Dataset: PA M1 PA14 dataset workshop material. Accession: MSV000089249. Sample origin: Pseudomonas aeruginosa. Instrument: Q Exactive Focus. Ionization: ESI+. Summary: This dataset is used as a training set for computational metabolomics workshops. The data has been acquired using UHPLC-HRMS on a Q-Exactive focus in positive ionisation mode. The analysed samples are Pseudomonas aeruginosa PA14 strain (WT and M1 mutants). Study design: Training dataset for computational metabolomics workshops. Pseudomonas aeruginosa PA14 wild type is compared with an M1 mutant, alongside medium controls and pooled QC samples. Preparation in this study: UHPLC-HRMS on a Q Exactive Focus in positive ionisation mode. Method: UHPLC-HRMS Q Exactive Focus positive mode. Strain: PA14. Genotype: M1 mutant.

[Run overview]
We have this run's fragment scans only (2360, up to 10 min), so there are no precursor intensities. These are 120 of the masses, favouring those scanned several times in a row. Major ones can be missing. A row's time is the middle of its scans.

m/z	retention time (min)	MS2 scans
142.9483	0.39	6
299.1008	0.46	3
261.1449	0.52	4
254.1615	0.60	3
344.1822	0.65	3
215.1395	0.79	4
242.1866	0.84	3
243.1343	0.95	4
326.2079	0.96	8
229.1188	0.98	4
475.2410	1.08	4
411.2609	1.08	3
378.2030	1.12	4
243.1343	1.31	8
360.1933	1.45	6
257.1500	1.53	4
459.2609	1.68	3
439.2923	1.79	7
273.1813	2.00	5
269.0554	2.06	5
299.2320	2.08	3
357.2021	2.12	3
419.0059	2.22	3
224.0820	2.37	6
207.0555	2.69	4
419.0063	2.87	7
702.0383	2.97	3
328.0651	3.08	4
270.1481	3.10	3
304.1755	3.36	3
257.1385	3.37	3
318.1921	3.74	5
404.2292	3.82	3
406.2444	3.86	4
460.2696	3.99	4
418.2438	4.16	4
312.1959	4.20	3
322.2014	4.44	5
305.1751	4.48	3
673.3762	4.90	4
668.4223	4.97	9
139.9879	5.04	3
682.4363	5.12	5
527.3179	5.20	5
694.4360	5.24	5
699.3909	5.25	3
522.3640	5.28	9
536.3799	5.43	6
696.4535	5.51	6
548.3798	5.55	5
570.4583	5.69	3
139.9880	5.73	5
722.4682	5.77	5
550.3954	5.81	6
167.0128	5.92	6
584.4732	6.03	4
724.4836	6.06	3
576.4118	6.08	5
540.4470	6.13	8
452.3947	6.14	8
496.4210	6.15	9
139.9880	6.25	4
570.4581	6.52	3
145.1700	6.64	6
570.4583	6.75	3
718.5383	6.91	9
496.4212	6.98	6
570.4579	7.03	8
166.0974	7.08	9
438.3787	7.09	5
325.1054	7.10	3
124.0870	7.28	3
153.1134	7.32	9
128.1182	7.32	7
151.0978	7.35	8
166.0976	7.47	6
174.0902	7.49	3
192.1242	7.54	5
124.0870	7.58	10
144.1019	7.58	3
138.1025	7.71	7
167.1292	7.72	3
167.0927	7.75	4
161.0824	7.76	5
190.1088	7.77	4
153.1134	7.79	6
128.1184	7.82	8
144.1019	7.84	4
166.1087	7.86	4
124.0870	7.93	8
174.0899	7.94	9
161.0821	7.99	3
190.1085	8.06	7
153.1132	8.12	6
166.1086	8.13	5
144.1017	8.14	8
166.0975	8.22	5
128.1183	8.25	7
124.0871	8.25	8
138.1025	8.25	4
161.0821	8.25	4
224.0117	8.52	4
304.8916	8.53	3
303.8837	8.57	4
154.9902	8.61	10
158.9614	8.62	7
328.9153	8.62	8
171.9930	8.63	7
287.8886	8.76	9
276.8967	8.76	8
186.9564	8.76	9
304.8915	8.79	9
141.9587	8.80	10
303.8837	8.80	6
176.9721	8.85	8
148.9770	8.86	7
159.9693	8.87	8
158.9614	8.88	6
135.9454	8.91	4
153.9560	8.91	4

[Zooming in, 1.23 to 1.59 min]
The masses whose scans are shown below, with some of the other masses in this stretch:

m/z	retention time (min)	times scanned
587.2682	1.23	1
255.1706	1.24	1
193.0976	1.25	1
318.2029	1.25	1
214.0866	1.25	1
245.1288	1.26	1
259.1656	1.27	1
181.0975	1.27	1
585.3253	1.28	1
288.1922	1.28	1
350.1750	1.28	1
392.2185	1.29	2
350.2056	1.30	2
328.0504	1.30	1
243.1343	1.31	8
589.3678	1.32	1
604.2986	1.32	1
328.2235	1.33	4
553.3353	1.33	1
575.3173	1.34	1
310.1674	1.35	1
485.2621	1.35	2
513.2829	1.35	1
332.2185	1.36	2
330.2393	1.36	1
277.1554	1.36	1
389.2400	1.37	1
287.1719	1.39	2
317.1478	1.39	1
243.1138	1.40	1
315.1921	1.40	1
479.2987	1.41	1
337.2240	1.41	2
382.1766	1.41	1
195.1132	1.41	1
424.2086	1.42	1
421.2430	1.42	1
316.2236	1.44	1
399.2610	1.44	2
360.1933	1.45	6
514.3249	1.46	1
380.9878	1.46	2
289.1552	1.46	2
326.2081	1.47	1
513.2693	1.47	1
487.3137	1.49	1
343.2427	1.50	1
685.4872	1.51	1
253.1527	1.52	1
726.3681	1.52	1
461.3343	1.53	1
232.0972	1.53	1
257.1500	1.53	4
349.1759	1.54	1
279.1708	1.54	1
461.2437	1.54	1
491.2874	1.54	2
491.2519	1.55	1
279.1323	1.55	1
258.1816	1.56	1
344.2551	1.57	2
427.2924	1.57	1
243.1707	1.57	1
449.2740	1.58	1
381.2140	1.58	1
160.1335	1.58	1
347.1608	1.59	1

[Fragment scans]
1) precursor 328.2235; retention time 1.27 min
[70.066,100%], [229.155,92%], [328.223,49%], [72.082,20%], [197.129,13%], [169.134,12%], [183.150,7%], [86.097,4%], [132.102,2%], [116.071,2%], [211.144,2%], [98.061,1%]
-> [M+H]+ of C16H29N3O4; a weak lead is Diprotin B, CC(C)CC(NC(=O)C1CCCN1C(=O)C(N)C(C)C)C(=O)O or something close to it. Class: Carboxylic acids and derivatives.
Ranked candidates for C16H29N3O4 [M+H]+: Diprotin B, CC(C)CC(NC(=O)C1CCCN1C(=O)C(N)C(C)C)C(=O)O (0.30); CCC(C)C(NC(=O)C1CCCN1C(=O)C(N)C(C)C)C(=O)O (0.11); other (0.59)
Peaks: m/z 328.223 precursor; m/z 229.155 C11H21N2O3+; m/z 197.129 C10H17N2O2+; m/z 183.150 C10H19N2O+; m/z 169.134 C9H17N2O+; m/z 86.097 C5H12N+; m/z 72.082 C4H10N+; m/z 70.066 C4H8N+

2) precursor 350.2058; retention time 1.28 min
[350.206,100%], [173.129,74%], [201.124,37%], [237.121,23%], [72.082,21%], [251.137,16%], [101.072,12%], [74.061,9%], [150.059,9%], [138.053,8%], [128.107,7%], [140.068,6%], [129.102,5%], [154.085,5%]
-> Comes out with scan 1, and together they fit one molecule, C16H29N3O4, as [M+H]+ there and [M+Na]+ here. The ion is then C16H29N3NaO4+.
Ranked candidates for C16H29N3O4 [M+Na]+: Diprotin B, CC(C)CC(NC(=O)C1CCCN1C(=O)C(N)C(C)C)C(=O)O (0.11); other (0.89)
Peaks: m/z 350.206 precursor; m/z 251.137 C11H20N2NaO3+; m/z 237.121 C10H18N2NaO3+; m/z 201.124 C9H17N2O3+; m/z 173.129 C8H17N2O2+; m/z 154.085 C6H13NNaO2+; m/z 140.068 C5H11NNaO2+; m/z 138.053 C5H9NNaO2+; m/z 129.102 C6H13N2O+; m/z 128.107 C7H14NO+; m/z 101.072 C4H9N2O+; m/z 74.061 C3H8NO+; m/z 72.082 C4H10N+

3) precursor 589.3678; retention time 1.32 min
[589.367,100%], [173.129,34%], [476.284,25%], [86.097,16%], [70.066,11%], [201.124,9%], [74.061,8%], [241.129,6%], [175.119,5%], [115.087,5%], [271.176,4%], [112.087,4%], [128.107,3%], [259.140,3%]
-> C25H49N8O8+; most likely C25H48N8O8 as [M+H]+. No structure assigned. Class: Carboxylic acids and derivatives.
Peaks: m/z 589.367 precursor; m/z 476.284 C19H38N7O7+; m/z 271.176 C12H23N4O3+; m/z 259.140 C10H19N4O4+; m/z 201.124 C9H17N2O3+; m/z 175.119 C6H15N4O2+; m/z 173.129 C8H17N2O2+; m/z 128.107 C7H14NO+; m/z 115.087 C5H11N2O+; m/z 112.087 C5H10N3+; m/z 86.097 C5H12N+; m/z 74.061 C3H8NO+; m/z 70.066 C4H8N+

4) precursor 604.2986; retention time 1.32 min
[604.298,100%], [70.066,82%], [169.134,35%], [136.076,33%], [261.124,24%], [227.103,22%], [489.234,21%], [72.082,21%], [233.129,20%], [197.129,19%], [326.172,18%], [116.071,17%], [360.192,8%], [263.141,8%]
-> [M+H]+ of C29H41N5O9; probably beta-casochemotide-1, CC(C)C(NC(=O)C1CCCN1C(=O)C(N)Cc1ccc(O)cc1)C(=O)NC(CCC(=O)O)C(=O)N1CCCC1C(=O)O or a near isomer. Class: Polypeptides.
Peaks: m/z 604.298 precursor; m/z 489.234 C24H33N4O7+; m/z 360.192 C19H26N3O4+; m/z 326.172 C15H24N3O5+; m/z 263.141 C14H19N2O3+; m/z 261.124 C14H17N2O3+; m/z 233.129 C13H17N2O2+; m/z 227.103 C10H15N2O4+; m/z 197.129 C10H17N2O2+; m/z 169.134 C9H17N2O+; m/z 136.076 C8H10NO+; m/z 116.071 C5H10NO2+; m/z 72.082 C4H10N+; m/z 70.066 C4H8N+

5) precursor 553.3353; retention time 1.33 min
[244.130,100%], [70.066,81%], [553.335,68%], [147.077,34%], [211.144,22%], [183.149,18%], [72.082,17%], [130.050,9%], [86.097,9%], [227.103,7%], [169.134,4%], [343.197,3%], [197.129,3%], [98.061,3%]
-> [M+H]+ of C26H44N6O7; a weak lead is CC(C)CC(N)C(=O)N1CCCC1C(=O)NC(C(=O)N1CCCC1C(=O)NC(CCC(N)=O)C(=O)O)C(C)C or something close to it.
Peaks: m/z 553.335 precursor; m/z 244.130 C10H18N3O4+; m/z 227.103 C10H15N2O4+; m/z 211.144 C11H19N2O2+; m/z 183.149 C10H19N2O+; m/z 147.077 C5H11N2O3+; m/z 130.050 C5H8NO3+; m/z 86.097 C5H12N+; m/z 72.082 C4H10N+; m/z 70.066 C4H8N+

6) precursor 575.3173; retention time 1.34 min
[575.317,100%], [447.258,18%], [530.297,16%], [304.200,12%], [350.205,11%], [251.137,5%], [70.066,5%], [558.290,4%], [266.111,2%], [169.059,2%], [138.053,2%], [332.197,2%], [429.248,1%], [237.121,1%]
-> Comes out with scan 5, and the two masses fit one molecule, C26H44N6O7, as [M+H]+ there and [M+Na]+ here. [M+Na]+ of C26H44N6O7; a weak lead is CC(C)CC(N)C(=O)N1CCCC1C(=O)NC(C(=O)N1CCCC1C(=O)NC(CCC(N)=O)C(=O)O)C(C)C or something close to it.
Ranked candidates for C26H44N6O7 [M+Na]+: CC(C)CC(N)C(=O)N1CCCC1C(=O)NC(C(=O)N1CCCC1C(=O)NC(CCC(N)=O)C(=O)O)C(C)C (0.30); CCC(C)C(N)C(=O)N1CCCC1C(=O)NC(C(=O)N1CCCC1C(=O)NC(CCC(N)=O)C(=O)O)C(C)C (in silico) (0.05); other (0.65)
Peaks: m/z 575.317 precursor; m/z 558.290 C26H41N5NaO7+; m/z 530.297 C25H41N5NaO6+; m/z 251.137 C11H20N2NaO3+; m/z 237.121 C10H18N2NaO3+; m/z 169.059 C5H10N2NaO3+; m/z 138.053 C5H9NNaO2+; m/z 70.066 C4H8N+

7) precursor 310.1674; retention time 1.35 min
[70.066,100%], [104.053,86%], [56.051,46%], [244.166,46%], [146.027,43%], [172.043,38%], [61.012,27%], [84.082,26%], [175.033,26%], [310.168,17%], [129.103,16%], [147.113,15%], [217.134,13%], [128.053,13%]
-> Fragments with one fitting formula: 129.103 C6H13N2O+, 84.082 C5H10N+. Commonly read as 84.082 (lysine or pipecolate immonium), though other structures fit. No formula scored well. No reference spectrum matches.

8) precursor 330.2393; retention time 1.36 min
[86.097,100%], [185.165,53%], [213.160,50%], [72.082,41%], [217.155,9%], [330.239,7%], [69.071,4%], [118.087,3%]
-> C16H32N3O4+; most likely C16H31N3O4 as [M+H]+. No structure assigned.
Ranked candidates for C16H31N3O4 [M+H]+: Leu-Val-Val, CC(C)CC(N)C(=O)NC(C(=O)NC(C(=O)O)C(C)C)C(C)C (0.11); Ile-Val-Val, CCC(C)C(N)C(=O)NC(C(=O)NC(C(=O)O)C(C)C)C(C)C (0.05); Val-Ile-Val, CCC(C)C(NC(=O)C(N)C(C)C)C(=O)NC(C(=O)O)C(C)C (0.05); Val-Leu-Val, CC(C)CC(NC(=O)C(N)C(C)C)C(=O)NC(C(=O)O)C(C)C (0.03); other (0.76)
Peaks: m/z 330.239 precursor; m/z 217.155 C10H21N2O3+; m/z 213.160 C11H21N2O2+; m/z 185.165 C10H21N2O+; m/z 86.097 C5H12N+; m/z 72.082 C4H10N+; m/z 69.071 C5H9+

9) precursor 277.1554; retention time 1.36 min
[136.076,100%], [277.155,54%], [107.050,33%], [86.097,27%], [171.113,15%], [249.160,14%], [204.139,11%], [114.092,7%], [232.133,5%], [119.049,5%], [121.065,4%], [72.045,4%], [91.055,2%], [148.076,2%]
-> Putatively Cyclo(Tyr-Leu) (C15H20N2O3, [M+H]+): CC(C)CC1NC(=O)C(Cc2ccc(O)cc2)NC1=O Regioisomers cannot be ruled out by MS2. (Organic acids and derivatives > Carboxylic acids and derivatives).
Peaks: m/z 277.155 precursor; m/z 249.160 C14H21N2O2+; m/z 232.133 C14H18NO2+; m/z 204.139 C13H18NO+; m/z 171.113 C8H15N2O2+; m/z 148.076 C9H10NO+; m/z 136.076 C8H10NO+; m/z 121.065 C8H9O+; m/z 119.049 C8H7O+; m/z 114.092 C6H12NO+; m/z 107.050 C7H7O+; m/z 91.055 C7H7+; m/z 86.097 C5H12N+; m/z 72.045 C3H6NO+

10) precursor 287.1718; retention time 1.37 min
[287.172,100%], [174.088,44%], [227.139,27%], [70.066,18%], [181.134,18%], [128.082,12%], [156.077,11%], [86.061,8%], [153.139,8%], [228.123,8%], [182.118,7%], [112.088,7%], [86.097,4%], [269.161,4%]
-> C12H23N4O4+; most likely C12H22N4O4 as [M+H]+. No structure assigned. Class: Carboxylic acids and derivatives.
Peaks: m/z 287.172 precursor; m/z 269.161 C12H21N4O3+; m/z 228.123 C11H18NO4+; m/z 227.139 C11H19N2O3+; m/z 182.118 C10H16NO2+; m/z 181.134 C10H17N2O+; m/z 174.088 C6H12N3O3+; m/z 156.077 C6H10N3O2+; m/z 153.139 C9H17N2+; m/z 128.082 C5H10N3O+; m/z 112.088 C5H10N3+; m/z 86.097 C5H12N+; m/z 86.061 C4H8NO+; m/z 70.066 C4H8N+

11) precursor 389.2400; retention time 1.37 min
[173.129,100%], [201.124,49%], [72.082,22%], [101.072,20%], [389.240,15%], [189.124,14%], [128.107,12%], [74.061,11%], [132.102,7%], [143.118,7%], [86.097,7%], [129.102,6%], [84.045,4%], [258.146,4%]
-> C17H33N4O6+; most likely C17H32N4O6 as [M+H]+. No structure assigned.
Peaks: m/z 389.240 precursor; m/z 201.124 C9H17N2O3+; m/z 189.124 C8H17N2O3+; m/z 173.129 C8H17N2O2+; m/z 143.118 C7H15N2O+; m/z 132.102 C6H14NO2+; m/z 129.102 C6H13N2O+; m/z 128.107 C7H14NO+; m/z 101.072 C4H9N2O+; m/z 86.097 C5H12N+; m/z 74.061 C3H8NO+; m/z 72.082 C4H10N+

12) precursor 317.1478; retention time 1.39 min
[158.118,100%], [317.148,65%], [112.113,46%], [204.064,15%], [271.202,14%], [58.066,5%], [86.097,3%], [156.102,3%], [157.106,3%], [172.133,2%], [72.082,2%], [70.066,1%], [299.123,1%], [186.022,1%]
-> C15H22N2NaO4+; most likely C15H22N2O4 as [M+Na]+. No structure assigned. Class: Carboxylic acids and derivatives.
Peaks: m/z 317.148 precursor; m/z 204.064 C9H11NNaO3+; m/z 158.118 C8H16NO2+; m/z 112.113 C7H14N+; m/z 58.066 C3H8N+

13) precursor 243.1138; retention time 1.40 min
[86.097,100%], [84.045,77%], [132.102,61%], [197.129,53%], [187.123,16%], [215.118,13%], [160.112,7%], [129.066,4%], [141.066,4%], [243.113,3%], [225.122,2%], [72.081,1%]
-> Neutral losses: CO to 215.118. Tentative formulas, best first: C14H15N2O2+ 0.55. If C14H15N2O2+: assigned product ions: 215.118 C13H15N2O+, 187.123 C12H15N2+, 160.112 C11H14N+, 129.066 C5H9N2O2+, 84.045 C4H6NO+. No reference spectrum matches.

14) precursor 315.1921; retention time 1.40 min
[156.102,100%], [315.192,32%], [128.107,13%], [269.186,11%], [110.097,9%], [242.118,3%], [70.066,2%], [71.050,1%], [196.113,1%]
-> C15H27N2O5+; most likely C15H26N2O5 as [M+H]+. No structure assigned. Class: Carboxylic acids and derivatives.
Peaks: m/z 315.192 precursor; m/z 269.186 C14H25N2O3+; m/z 156.102 C8H14NO2+; m/z 128.107 C7H14NO+; m/z 110.097 C7H12N+

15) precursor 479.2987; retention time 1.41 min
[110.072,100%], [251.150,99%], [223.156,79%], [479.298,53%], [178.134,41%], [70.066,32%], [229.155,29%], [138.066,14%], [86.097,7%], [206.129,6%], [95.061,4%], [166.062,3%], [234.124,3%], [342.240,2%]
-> Composition C23H39N6O5+; not identified further. Class: Polypeptides.
Peaks: m/z 479.298 precursor; m/z 251.150 C12H19N4O2+; m/z 229.155 C11H21N2O3+; m/z 206.129 C11H16N3O+; m/z 178.134 C10H16N3+; m/z 138.066 C6H8N3O+; m/z 110.072 C5H8N3+; m/z 95.061 C5H7N2+; m/z 86.097 C5H12N+; m/z 70.066 C4H8N+

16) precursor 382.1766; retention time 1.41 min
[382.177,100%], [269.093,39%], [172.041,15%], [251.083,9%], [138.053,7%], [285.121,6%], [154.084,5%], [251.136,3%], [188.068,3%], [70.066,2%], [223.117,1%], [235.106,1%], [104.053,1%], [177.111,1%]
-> [M+Na]+ of C16H29N3O4S; a weak lead is Ile-Pro-Met, CCC(C)C(N)C(=O)N1CCCC1C(=O)NC(CCSC)C(=O)O or something close to it. This ion alone may not settle the call.
Peaks: m/z 382.177 precursor; m/z 269.093 C10H18N2NaO3S+; m/z 251.136 C11H20N2NaO3+; m/z 251.083 C10H16N2NaO2S+; m/z 154.084 C6H13NNaO2+; m/z 138.053 C5H9NNaO2+; m/z 70.066 C4H8N+

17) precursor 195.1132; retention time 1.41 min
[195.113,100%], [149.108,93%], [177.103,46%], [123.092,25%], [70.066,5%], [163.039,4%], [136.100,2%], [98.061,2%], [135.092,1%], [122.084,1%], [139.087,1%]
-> Composition C10H15N2O2+; not identified further.
Ranked candidates for C10H14N2O2 [M+H]+: 3-ethyl-4-(1H-imidazol-5-ylmethyl)oxolan-2-one, CCC1C(=O)OCC1Cc1cnc[nH]1 (0.11); Laccarin, CC(O)=C1C(O)=NC2C1=NCCC2C (0.07); 3-(4,5,6,7-tetrahydro-1H-benzimidazol-2-yl)propanoic acid, O=C(O)CCc1nc2c([nH]1)CCCC2 (0.04); other (0.78)
Peaks: m/z 195.113 precursor; m/z 177.103 C10H13N2O+; m/z 149.108 C9H13N2+; m/z 123.092 C7H11N2+; m/z 70.066 C4H8N+

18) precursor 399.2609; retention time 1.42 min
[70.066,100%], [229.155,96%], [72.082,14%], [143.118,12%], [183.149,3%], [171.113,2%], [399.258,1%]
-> [M+H]+ of C19H34N4O5; a weak lead is CCC(C)C(NC(=O)C1CCCN1C(=O)C(NC(=O)C(C)N)C(C)C)C(=O)O or something close to it.
Ranked candidates for C19H34N4O5 [M+H]+: CCC(C)C(NC(=O)C1CCCN1C(=O)C(NC(=O)C(C)N)C(C)C)C(=O)O (0.36); CC(C)CC(NC(=O)C1CCCN1C(=O)C(NC(=O)C(C)N)C(C)C)C(=O)O (in silico) (0.03); other (0.61)
Peaks: m/z 399.258 precursor; m/z 229.155 C11H21N2O3+; m/z 143.118 C7H15N2O+; m/z 72.082 C4H10N+; m/z 70.066 C4H8N+

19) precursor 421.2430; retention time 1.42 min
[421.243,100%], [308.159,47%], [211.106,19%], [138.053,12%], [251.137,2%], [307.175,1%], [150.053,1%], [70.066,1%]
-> Appears at about the same time as scan 18, and together they fit one molecule, C19H34N4O5, as [M+H]+ there and [M+Na]+ here. So this ion is probably C19H34N4NaO5+.
Ranked candidates for C19H34N4O5 [M+Na]+: CCC(C)C(NC(=O)C1CCCN1C(=O)C(NC(=O)C(C)N)C(C)C)C(=O)O (0.06); CCC(C)C(N)C(=O)NCC(=O)N1CCCC1C(=O)NC(CC(C)C)C(=O)O (in silico) (0.03); CCC(C)C(N)C(=O)NCC(=O)N1CCCC1C(=O)NC(C(=O)O)C(C)CC (in silico) (0.03); other (0.88)
Peaks: m/z 421.243 precursor; m/z 308.159 C13H23N3NaO4+; m/z 251.137 C11H20N2NaO3+; m/z 211.106 C8H16N2NaO3+; m/z 138.053 C5H9NNaO2+

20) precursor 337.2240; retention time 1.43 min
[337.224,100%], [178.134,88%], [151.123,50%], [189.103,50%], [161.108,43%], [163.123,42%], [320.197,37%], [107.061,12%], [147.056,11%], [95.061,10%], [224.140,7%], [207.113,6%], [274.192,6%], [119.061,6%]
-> C17H29N4O3+; most likely C17H28N4O3 as [M+H]+. No structure assigned. Class: Carboxylic acids and derivatives.
Peaks: m/z 337.224 precursor; m/z 320.197 C17H26N3O3+; m/z 274.192 C16H24N3O+; m/z 224.140 C11H18N3O2+; m/z 207.113 C11H15N2O2+; m/z 189.103 C11H13N2O+; m/z 178.134 C10H16N3+; m/z 163.123 C10H15N2+; m/z 161.108 C10H13N2+; m/z 151.123 C9H15N2+; m/z 147.056 C8H7N2O+; m/z 119.061 C7H7N2+; m/z 107.061 C6H7N2+; m/z 95.061 C5H7N2+

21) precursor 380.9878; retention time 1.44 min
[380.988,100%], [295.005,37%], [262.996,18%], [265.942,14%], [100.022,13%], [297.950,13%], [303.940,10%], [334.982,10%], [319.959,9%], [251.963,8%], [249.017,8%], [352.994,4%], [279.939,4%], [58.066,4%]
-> Neutral losses: CO to 352.994, CH2O2 to 334.982. No formula scored well. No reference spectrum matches.

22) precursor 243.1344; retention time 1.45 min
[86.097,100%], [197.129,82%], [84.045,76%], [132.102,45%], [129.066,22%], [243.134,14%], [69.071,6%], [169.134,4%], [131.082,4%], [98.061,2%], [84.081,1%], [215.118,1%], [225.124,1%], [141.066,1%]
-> Composition C11H19N2O4+; not identified further. Class: Carboxylic acids and derivatives. Possibly formed in the source.
Peaks: m/z 243.134 precursor; m/z 197.129 C10H17N2O2+; m/z 132.102 C6H14NO2+; m/z 129.066 C5H9N2O2+; m/z 86.097 C5H12N+; m/z 84.045 C4H6NO+; m/z 69.071 C5H9+

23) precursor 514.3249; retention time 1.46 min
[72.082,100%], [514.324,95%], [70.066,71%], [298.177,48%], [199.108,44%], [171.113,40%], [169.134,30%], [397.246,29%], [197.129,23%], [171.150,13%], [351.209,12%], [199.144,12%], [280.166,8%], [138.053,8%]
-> C24H44N5O7+; most likely C24H43N5O7 as [M+H]+. No structure assigned. Class: Polypeptides.
Ranked candidates for C24H43N5O7 [M+H]+: CC(C)C(NC(=O)C(NC(=O)C(NC(=O)C1CCCN1C(=O)C(N)C(C)O)C(C)C)C(C)C)C(=O)O (in silico) (0.22); other (0.78)
Peaks: m/z 514.324 precursor; m/z 397.246 C19H33N4O5+; m/z 351.209 C22H27N2O2+; m/z 298.177 C14H24N3O4+; m/z 280.166 C14H22N3O3+; m/z 199.144 C10H19N2O2+; m/z 199.108 C9H15N2O3+; m/z 197.129 C10H17N2O2+; m/z 171.150 C9H19N2O+; m/z 171.113 C8H15N2O2+; m/z 169.134 C9H17N2O+; m/z 72.082 C4H10N+; m/z 70.066 C4H8N+

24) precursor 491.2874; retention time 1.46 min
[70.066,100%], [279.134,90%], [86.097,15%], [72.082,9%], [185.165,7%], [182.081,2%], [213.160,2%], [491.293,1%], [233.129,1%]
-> C25H39N4O6+; most likely C25H38N4O6 as [M+H]+. No structure assigned.
Ranked candidates for C25H38N4O6 [M+H]+: CCC(C)C(N)C(=O)NC(C(=O)N1CCCC1C(=O)NC(Cc1ccc(O)cc1)C(=O)O)C(C)C (in silico) (0.08); CCC(C)C(NC(=O)C(N)C(C)C)C(=O)N1CCCC1C(=O)NC(Cc1ccc(O)cc1)C(=O)O (in silico) (0.03); other (0.89)
Peaks: m/z 491.293 precursor; m/z 279.134 C14H19N2O4+; m/z 185.165 C10H21N2O+; m/z 86.097 C5H12N+; m/z 72.082 C4H10N+; m/z 70.066 C4H8N+

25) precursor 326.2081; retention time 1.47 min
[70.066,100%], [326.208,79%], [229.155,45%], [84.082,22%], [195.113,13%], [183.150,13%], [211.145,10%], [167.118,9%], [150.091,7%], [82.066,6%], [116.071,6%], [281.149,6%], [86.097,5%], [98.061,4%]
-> C16H28N3O4+; most likely C16H27N3O4 as [M+H]+. No structure assigned.
Ranked candidates for C16H27N3O4 [M+H]+: Pro-Ile-Pro, CCC(C)C(NC(=O)C1CCCN1)C(=O)N1CCCC1C(=O)O (0.15); Ile-Pro-Pro, CCC(C)C(N)C(=O)N1CCCC1C(=O)N1CCCC1C(=O)O (0.08); Pro-Leu-Pro, CC(C)CC(NC(=O)C1CCCN1)C(=O)N1CCCC1C(=O)O (0.07); other (0.70)
Peaks: m/z 326.208 precursor; m/z 229.155 C11H21N2O3+; m/z 211.145 C11H19N2O2+; m/z 195.113 C10H15N2O2+; m/z 183.150 C10H19N2O+; m/z 167.118 C9H15N2O+; m/z 150.091 C9H12NO+; m/z 116.071 C5H10NO2+; m/z 98.061 C5H8NO+; m/z 86.097 C5H12N+; m/z 84.082 C5H10N+; m/z 82.066 C5H8N+; m/z 70.066 C4H8N+

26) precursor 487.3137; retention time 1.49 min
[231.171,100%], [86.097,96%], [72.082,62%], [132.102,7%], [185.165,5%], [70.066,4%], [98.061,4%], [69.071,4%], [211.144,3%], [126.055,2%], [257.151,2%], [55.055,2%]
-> Best ion formula, uncertain: C23H43N4O7+. Class: Carboxylic acids and derivatives.
Peaks: m/z 231.171 C11H23N2O3+; m/z 185.165 C10H21N2O+; m/z 132.102 C6H14NO2+; m/z 86.097 C5H12N+; m/z 72.082 C4H10N+; m/z 70.066 C4H8N+

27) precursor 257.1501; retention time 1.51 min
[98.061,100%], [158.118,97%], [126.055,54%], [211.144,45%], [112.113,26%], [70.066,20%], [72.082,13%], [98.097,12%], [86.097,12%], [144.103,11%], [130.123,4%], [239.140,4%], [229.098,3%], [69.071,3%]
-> C12H21N2O4+; most likely C12H20N2O4 as [M+H]+. No structure assigned. Class: Carboxylic acids and derivatives.
Ranked candidates for C12H20N2O4 [M+H]+: CCC(C)C(NC(=O)C1CCCN1C=O)C(=O)O (in silico) (0.09); CCC(C)C(NC(=O)CN1CCCC1=O)C(=O)O (0.05); CC(C)CC(NC(=O)C1CCCN1C=O)C(=O)O (in silico) (0.04); CC(C)CC(NC(=O)CN1CCCC1=O)C(=O)O (0.04); other (0.78)
Peaks: m/z 211.144 C11H19N2O2+; m/z 158.118 C8H16NO2+; m/z 144.103 C7H14NO2+; m/z 130.123 C7H16NO+; m/z 126.055 C6H8NO2+; m/z 112.113 C7H14N+; m/z 98.097 C6H12N+; m/z 98.061 C5H8NO+; m/z 86.097 C5H12N+; m/z 72.082 C4H10N+; m/z 70.066 C4H8N+

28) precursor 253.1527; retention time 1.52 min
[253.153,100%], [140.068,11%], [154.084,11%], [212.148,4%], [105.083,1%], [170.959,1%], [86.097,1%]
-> C11H22N2NaO3+; most likely C11H22N2O3 as [M+Na]+. No structure assigned. Class: Carboxylic acids and derivatives.
Peaks: m/z 253.153 precursor; m/z 154.084 C6H13NNaO2+; m/z 140.068 C5H11NNaO2+; m/z 86.097 C5H12N+

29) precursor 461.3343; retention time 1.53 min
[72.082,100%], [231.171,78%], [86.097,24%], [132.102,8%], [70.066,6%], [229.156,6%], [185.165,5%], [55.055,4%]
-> Appears at about the same time as scan 28, and together they fit one molecule, C11H22N2O3, as [M+Na]+ there and [2M+H]+ here. The ion is then C22H45N4O6+.
Peaks: m/z 231.171 C11H23N2O3+; m/z 229.156 C11H21N2O3+; m/z 185.165 C10H21N2O+; m/z 132.102 C6H14NO2+; m/z 86.097 C5H12N+; m/z 72.082 C4H10N+; m/z 70.066 C4H8N+

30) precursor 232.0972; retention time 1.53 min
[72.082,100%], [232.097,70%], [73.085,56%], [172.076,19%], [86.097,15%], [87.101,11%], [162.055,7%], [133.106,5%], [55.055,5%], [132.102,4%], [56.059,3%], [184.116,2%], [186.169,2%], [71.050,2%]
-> Composition C13H14NO3+; not identified further.

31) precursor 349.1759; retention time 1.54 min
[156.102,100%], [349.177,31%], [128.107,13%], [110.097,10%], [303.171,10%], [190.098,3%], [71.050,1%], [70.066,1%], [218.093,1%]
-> C18H25N2O5+; most likely C18H24N2O5 as [M+H]+. No structure assigned. Class: Carboxylic acids and derivatives.
Peaks: m/z 349.177 precursor; m/z 303.171 C17H23N2O3+; m/z 156.102 C8H14NO2+; m/z 128.107 C7H14NO+; m/z 110.097 C7H12N+

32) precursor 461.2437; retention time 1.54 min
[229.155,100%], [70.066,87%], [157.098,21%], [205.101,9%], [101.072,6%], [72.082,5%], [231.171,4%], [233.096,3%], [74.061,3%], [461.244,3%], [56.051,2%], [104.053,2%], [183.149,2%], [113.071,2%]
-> Composition C20H37N4O6S+; not identified further. Class: Carboxylic acids and derivatives.
Peaks: m/z 461.244 precursor; m/z 231.171 C11H23N2O3+; m/z 229.155 C11H21N2O3+; m/z 157.098 C7H13N2O2+; m/z 101.072 C4H9N2O+; m/z 72.082 C4H10N+; m/z 70.066 C4H8N+

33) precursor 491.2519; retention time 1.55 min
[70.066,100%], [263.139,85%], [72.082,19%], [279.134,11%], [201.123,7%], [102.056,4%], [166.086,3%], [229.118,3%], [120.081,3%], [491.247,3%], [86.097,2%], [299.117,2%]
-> C24H35N4O7+; most likely C24H34N4O7 as [M+H]+. No structure assigned. Class: Carboxylic acids and derivatives.
Ranked candidates for C24H34N4O7 [M+H]+: CC(C)C(N)C(=O)NC(CCC(=O)O)C(=O)N1CCCC1C(=O)NC(Cc1ccccc1)C(=O)O (in silico) (0.21); other (0.79)
Peaks: m/z 491.247 precursor; m/z 279.134 C14H19N2O4+; m/z 263.139 C14H19N2O3+; m/z 201.123 C9H17N2O3+; m/z 72.082 C4H10N+; m/z 70.066 C4H8N+

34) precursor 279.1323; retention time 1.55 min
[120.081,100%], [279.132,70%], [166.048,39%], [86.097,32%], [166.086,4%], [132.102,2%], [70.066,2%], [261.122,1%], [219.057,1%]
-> Appears at about the same time as scan 27, and the two masses fit one molecule, C12H20N2O4, as [M+H]+ there and [M+Na]+ here. That would make the ion C12H20N2NaO4+.
Peaks: m/z 279.132 precursor; m/z 166.048 C6H9NNaO3+; m/z 120.081 C8H10N+; m/z 86.097 C5H12N+

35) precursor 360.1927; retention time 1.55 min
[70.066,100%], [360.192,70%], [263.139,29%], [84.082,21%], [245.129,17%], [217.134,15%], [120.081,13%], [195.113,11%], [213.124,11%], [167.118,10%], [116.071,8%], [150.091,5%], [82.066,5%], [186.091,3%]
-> Appears at about the same time as scan 16, and together they fit one molecule, C16H29N3O4S, as [M+Na]+ there and [M+H]+ here. Going by this scan only: [M+H]+ of C19H25N3O4; a weak lead is Pro-Pro-Phe, O=C(O)C(Cc1ccccc1)NC(=O)C1CCCN1C(=O)C1CCCN1 or something close to it. Class: Polypeptides.
Peaks: m/z 360.192 precursor; m/z 263.139 C14H19N2O3+; m/z 245.129 C14H17N2O2+; m/z 217.134 C13H17N2O+; m/z 213.124 C10H17N2O3+; m/z 195.113 C10H15N2O2+; m/z 167.118 C9H15N2O+; m/z 150.091 C9H12NO+; m/z 120.081 C8H10N+; m/z 116.071 C5H10NO2+; m/z 84.082 C5H10N+; m/z 82.066 C5H8N+; m/z 70.066 C4H8N+

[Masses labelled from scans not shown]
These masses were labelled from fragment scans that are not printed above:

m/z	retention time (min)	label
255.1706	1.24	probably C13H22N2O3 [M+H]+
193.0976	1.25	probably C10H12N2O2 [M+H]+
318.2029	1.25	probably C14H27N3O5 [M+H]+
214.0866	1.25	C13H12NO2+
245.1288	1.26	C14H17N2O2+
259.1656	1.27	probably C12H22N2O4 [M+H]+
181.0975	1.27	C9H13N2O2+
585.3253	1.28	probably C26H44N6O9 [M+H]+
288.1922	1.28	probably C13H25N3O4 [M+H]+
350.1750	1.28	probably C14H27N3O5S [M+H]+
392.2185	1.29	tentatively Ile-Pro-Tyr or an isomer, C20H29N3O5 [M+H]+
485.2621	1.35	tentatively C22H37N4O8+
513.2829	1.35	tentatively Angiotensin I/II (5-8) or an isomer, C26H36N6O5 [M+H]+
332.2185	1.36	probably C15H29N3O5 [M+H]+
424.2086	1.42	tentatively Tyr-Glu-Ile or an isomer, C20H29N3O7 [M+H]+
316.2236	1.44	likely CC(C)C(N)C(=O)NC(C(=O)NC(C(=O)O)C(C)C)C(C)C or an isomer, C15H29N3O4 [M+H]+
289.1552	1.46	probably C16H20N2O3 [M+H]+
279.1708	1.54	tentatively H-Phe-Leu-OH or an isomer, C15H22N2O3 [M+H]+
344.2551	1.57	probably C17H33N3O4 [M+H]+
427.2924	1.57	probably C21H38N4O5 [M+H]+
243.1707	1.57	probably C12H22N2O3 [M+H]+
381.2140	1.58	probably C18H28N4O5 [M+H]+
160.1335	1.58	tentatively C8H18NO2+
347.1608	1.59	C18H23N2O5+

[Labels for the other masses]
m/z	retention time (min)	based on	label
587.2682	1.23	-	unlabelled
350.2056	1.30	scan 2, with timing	probably [M+Na]+ of the molecule that gives 328.2235 (tentatively Diprotin B or an isomer)
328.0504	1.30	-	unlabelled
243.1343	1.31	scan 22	C11H19N2O4+
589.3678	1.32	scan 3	probably C25H48N8O8 [M+H]+
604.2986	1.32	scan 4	likely beta-casochemotide-1 or an isomer, C29H41N5O9 [M+H]+
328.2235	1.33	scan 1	tentatively Diprotin B or an isomer, C16H29N3O4 [M+H]+
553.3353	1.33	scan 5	tentatively CC(C)CC(N)C(=O)N1CCCC1C(=O)NC(C(=O)N1CCCC1C(=O)NC(CCC(N)=O)C(=O)O)C(C)C or an isomer, C26H44N6O7 [M+H]+
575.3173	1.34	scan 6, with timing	probably [M+Na]+ of the molecule that gives 553.3353 (C26H44N6O7)
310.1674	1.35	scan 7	unlabelled
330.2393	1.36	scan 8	probably C16H31N3O4 [M+H]+
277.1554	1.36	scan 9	putatively Cyclo(Tyr-Leu) or an isomer, C15H20N2O3 [M+H]+
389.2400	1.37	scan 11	probably C17H32N4O6 [M+H]+
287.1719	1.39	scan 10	probably C12H22N4O4 [M+H]+
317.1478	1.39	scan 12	probably C15H22N2O4 [M+Na]+
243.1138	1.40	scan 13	unlabelled
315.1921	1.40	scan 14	probably C15H26N2O5 [M+H]+
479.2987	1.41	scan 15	C23H39N6O5+
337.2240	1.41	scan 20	probably C17H28N4O3 [M+H]+
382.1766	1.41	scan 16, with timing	tentatively Ile-Pro-Met or an isomer, C16H29N3O4S [M+Na]+, though it may just be [M+Na]+ of the molecule that gives 360.1933 (tentatively Pro-Pro-Phe or an isomer)
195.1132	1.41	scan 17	C10H15N2O2+
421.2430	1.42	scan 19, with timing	probably [M+Na]+ of the molecule that gives 399.2610 (C19H34N4O5)
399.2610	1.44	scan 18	tentatively CCC(C)C(NC(=O)C1CCCN1C(=O)C(NC(=O)C(C)N)C(C)C)C(=O)O or an isomer, C19H34N4O5 [M+H]+
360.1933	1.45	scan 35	tentatively Pro-Pro-Phe or an isomer, C19H25N3O4 [M+H]+
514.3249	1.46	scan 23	probably C24H43N5O7 [M+H]+
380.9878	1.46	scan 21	unlabelled
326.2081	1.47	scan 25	probably C16H27N3O4 [M+H]+
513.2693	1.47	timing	probably [M+Na]+ of the molecule that gives 491.2874 (C25H38N4O6)
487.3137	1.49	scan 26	tentatively C23H43N4O7+
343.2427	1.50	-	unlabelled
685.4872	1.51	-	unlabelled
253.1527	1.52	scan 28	probably C11H22N2O3 [M+Na]+
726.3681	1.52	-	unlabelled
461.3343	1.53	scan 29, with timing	probably [2M+H]+ of the molecule that gives 253.1527 (C11H22N2O3)
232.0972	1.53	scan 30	probably C13H14NO3+
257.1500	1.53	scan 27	probably C12H20N2O4 [M+H]+
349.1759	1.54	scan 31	probably C18H24N2O5 [M+H]+
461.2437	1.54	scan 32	C20H37N4O6S+
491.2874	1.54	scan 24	probably C25H38N4O6 [M+H]+
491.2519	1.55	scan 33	probably C24H34N4O7 [M+H]+
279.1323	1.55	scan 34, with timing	probably [M+Na]+ of the molecule that gives 257.1500 (C12H20N2O4)
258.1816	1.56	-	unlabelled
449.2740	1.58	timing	probably [M+Na]+ of the molecule that gives 427.2924 (C21H38N4O5)

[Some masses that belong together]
- At 1.33 min, 2 masses probably come from one molecule, tentatively Diprotin B or an isomer (C16H29N3O4): 328.2235 [M+H]+ and 350.2056 [M+Na]+.
- At 1.33 min, 2 masses probably come from one molecule, tentatively CC(C)CC(N)C(=O)N1CCCC1C(=O)NC(C(=O)N1CCCC1C(=O)NC(CCC(N)=O)C(=O)O)C(C)C or an isomer (C26H44N6O7): 553.3353 [M+H]+ and 575.3173 [M+Na]+.
- At 1.44 min, 2 masses probably come from one molecule, tentatively CCC(C)C(NC(=O)C1CCCN1C(=O)C(NC(=O)C(C)N)C(C)C)C(=O)O or an isomer (C19H34N4O5): 399.2610 [M+H]+ and 421.2430 [M+Na]+.
- At 1.52 min, 2 masses probably come from one molecule, C11H22N2O3: 253.1527 [M+Na]+ and 461.3343 [2M+H]+.
- At 1.53 min, 2 masses probably come from one molecule, C12H20N2O4: 257.1500 [M+H]+ and 279.1323 [M+Na]+.
- At 1.54 min, 2 masses probably come from one molecule, C25H38N4O6: 491.2874 [M+H]+ and 513.2693 [M+Na]+.
- At 1.57 min, 2 masses probably come from one molecule, C21H38N4O5: 427.2924 [M+H]+ and 449.2740 [M+Na]+.